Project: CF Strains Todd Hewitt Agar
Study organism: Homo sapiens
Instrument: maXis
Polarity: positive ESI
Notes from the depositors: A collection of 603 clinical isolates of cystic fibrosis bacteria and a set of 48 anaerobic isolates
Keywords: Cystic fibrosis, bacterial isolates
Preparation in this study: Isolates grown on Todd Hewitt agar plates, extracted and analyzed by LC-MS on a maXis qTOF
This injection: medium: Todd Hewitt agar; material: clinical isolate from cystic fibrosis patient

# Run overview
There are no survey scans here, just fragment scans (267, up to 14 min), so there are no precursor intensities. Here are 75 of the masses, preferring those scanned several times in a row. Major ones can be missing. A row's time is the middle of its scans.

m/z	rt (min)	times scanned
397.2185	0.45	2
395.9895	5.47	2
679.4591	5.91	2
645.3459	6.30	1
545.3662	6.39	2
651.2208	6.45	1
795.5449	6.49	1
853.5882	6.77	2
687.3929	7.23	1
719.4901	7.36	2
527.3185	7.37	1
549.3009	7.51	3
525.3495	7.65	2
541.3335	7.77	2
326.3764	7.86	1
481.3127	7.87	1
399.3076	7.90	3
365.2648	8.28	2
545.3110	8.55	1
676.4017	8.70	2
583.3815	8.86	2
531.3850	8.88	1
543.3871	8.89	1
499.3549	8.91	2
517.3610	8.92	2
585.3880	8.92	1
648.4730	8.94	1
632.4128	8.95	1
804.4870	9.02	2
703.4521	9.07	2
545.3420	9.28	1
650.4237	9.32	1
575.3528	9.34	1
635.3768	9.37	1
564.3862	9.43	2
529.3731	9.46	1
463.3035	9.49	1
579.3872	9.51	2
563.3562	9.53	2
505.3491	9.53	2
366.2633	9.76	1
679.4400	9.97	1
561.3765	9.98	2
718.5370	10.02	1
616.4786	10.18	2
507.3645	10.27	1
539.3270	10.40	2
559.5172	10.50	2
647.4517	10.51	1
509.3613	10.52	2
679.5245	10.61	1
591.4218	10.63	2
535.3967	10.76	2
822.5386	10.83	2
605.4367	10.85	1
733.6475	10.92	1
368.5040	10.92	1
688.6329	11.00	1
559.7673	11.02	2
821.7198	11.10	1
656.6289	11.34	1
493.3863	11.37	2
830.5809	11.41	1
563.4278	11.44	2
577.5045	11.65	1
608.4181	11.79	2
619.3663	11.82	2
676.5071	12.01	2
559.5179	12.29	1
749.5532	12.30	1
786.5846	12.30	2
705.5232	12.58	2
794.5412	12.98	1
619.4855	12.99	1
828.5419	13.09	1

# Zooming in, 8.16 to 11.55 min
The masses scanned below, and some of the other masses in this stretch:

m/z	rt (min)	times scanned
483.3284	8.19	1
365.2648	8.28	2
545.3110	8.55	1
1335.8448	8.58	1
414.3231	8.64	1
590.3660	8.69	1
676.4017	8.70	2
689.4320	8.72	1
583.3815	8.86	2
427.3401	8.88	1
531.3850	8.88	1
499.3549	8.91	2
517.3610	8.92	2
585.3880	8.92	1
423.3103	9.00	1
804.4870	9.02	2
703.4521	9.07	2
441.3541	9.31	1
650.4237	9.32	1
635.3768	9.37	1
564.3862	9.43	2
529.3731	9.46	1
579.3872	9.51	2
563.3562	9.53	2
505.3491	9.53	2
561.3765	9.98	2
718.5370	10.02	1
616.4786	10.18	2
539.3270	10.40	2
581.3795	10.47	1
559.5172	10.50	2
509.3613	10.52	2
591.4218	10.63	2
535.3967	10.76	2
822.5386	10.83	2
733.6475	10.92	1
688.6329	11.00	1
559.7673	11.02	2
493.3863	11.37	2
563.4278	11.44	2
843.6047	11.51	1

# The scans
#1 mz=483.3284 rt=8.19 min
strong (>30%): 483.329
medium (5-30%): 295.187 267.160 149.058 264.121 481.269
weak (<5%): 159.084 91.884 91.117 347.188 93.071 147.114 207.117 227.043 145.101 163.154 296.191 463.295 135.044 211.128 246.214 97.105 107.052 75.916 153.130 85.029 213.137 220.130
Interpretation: By mass alone: 163.154 C6H19N4O+, 145.101 C11H13+, 93.071 C7H9+, 85.029 C4H5O2+.

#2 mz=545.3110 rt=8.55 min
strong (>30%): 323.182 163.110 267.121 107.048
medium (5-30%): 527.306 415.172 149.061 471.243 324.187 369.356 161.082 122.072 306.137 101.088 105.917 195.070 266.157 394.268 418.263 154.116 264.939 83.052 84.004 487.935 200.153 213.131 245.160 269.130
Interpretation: Tentative composition C31H45O8+.
Annotated peaks: 415.172 = C23H27O7+ | 323.182 = C18H27O5+ | 269.130 = C21H17+ | 267.121 = C14H19O5+ | 163.110 = C11H15O+ | 161.082 = C7H13O4+ | 107.048 = C7H7O+
Ranked candidates for C31H44O8 [M+H]+: CC(C)(C)c1cc(CCC(=O)OCC(CO)(CO)COC(=O)CCc2ccc(O)c(C(C)(C)C)c2)ccc1O, p=29% | something else, p=71%

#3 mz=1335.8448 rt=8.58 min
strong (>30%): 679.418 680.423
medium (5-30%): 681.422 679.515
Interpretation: Tentative composition C78H120NaO16+. Another ion of the same compound would help confirm this. Much of the strong signal is not assigned to this ion.

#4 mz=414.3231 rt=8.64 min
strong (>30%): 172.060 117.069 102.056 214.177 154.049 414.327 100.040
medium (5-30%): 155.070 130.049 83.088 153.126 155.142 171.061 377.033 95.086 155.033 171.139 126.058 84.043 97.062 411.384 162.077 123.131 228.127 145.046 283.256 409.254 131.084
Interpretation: By mass alone: 100.040 C4H6NO2+, 95.086 C7H11+.

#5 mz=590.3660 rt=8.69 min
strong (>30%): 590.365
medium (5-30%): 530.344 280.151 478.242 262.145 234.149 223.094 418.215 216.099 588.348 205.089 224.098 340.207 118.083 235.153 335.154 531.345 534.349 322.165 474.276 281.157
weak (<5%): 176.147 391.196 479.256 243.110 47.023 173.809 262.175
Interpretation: Neutral losses: C2H4O2 to 530.344.

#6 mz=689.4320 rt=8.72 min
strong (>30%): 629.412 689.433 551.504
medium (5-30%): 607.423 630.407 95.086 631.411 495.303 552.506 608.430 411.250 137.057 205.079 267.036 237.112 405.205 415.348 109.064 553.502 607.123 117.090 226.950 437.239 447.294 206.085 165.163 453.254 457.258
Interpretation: Neutral losses: C2H4O2 to 629.412. By mass alone: 165.163 C12H21+, 95.086 C7H11+.

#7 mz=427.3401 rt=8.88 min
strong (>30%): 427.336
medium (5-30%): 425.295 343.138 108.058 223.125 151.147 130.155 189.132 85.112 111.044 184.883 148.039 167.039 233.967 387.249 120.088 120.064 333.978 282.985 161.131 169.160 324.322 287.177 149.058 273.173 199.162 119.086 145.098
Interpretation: By mass alone: 120.064 C4H10NO3+, 119.086 C9H11+.

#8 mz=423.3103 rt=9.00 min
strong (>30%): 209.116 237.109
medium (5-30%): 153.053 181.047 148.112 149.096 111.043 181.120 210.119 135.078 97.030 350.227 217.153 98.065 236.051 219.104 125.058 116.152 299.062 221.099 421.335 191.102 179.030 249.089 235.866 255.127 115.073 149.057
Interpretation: Tentative composition C25H43O5+.
Annotated peaks: 209.116 = C12H17O3+ | 181.120 = C11H17O2+ | 153.053 = C8H9O3+ | 149.096 = C10H13O+ | 125.058 = C7H9O2+ | 111.043 = C6H7O2+

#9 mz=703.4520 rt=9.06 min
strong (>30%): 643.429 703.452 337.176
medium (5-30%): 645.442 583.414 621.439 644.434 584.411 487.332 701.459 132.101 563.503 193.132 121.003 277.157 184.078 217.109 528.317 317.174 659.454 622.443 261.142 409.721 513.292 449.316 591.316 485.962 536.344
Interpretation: Tentative composition C39H63N2O9+.
Annotated peaks: 703.452 = C39H63N2O9+ (precursor) | 645.442 = C37H61N2O7+ (C2H2O2 lost) | 643.429 = C37H59N2O7+ (C2H4O2 lost) | 584.411 = C32H58NO8+ | 583.414 = C33H59O8+ | 528.317 = C27H46NO9+ | 513.292 = C29H41N2O6+ | 449.316 = C29H41N2O2+ | 317.174 = C19H25O4+ | 277.157 = C20H21O+ | 261.142 = C11H21N2O5+ | 193.132 = C11H17N2O+ | 132.101 = C6H14NO2+

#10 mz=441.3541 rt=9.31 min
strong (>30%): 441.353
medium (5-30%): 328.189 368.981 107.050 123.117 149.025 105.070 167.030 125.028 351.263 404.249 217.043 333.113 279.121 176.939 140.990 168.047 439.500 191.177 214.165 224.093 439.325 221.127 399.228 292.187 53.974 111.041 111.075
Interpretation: By mass alone: 123.117 C9H15+, 107.050 C7H7O+, 105.070 C8H9+.

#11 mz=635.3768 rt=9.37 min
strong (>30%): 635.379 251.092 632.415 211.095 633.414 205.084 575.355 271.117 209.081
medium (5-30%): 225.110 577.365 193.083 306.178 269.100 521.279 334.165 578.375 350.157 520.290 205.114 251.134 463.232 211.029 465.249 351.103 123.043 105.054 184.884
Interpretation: Neutral losses: C2H4O2 to 575.355. By mass alone: 105.054 C4H9O3+.

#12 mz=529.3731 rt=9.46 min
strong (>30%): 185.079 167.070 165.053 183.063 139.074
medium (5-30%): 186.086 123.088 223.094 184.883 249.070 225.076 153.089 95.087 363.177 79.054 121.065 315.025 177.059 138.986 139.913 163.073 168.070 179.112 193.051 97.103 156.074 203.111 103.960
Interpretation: Tentative composition C29H53O8+. Another ion of the same compound would help confirm this. Much of the strong signal is not assigned to this ion.

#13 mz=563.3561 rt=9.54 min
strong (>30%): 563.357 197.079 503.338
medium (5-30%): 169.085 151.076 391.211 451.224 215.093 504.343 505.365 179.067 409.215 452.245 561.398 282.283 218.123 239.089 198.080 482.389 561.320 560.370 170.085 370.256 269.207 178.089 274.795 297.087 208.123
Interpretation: Tentative composition C30H52NaO8+.

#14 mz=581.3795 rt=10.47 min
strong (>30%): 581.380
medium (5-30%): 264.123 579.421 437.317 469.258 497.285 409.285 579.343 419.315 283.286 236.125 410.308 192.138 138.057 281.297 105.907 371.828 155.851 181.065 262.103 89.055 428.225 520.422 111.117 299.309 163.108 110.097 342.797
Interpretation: By mass alone: 111.117 C8H15+, 110.097 C7H12N+.

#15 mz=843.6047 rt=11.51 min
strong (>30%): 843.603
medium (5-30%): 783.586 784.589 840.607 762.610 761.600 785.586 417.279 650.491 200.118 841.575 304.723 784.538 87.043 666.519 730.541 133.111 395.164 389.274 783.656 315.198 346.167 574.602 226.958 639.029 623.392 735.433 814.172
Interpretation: Neutral losses: C2H4O2 to 783.586. By mass alone: 87.043 C4H7O2+.

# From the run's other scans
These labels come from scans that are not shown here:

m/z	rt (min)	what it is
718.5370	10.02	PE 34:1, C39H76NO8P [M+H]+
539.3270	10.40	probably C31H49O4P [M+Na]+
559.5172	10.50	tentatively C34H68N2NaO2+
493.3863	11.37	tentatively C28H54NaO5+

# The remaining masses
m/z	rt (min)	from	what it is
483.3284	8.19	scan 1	unknown
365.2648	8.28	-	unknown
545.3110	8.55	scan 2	tentatively C31H45O8+
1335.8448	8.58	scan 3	tentatively C78H120NaO16+ (the spectrum may be mixed)
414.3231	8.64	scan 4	unknown
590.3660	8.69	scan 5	unknown
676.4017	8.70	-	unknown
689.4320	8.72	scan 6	unknown
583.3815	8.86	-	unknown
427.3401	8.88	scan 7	unknown
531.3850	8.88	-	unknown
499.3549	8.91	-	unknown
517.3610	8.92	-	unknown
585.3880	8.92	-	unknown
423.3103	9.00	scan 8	tentatively C25H43O5+
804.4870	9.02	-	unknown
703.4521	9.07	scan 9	tentatively C39H63N2O9+
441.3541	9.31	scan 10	unknown
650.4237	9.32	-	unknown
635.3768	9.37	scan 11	unknown
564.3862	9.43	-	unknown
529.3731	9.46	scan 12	tentatively C29H53O8+ (the spectrum may be mixed)
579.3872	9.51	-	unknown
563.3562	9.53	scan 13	tentatively C30H52NaO8+
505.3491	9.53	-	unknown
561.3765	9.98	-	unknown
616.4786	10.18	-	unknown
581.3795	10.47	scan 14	unknown
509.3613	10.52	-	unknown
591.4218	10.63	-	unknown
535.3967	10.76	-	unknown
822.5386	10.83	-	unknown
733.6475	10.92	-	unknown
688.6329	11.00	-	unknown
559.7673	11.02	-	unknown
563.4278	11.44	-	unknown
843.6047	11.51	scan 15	unknown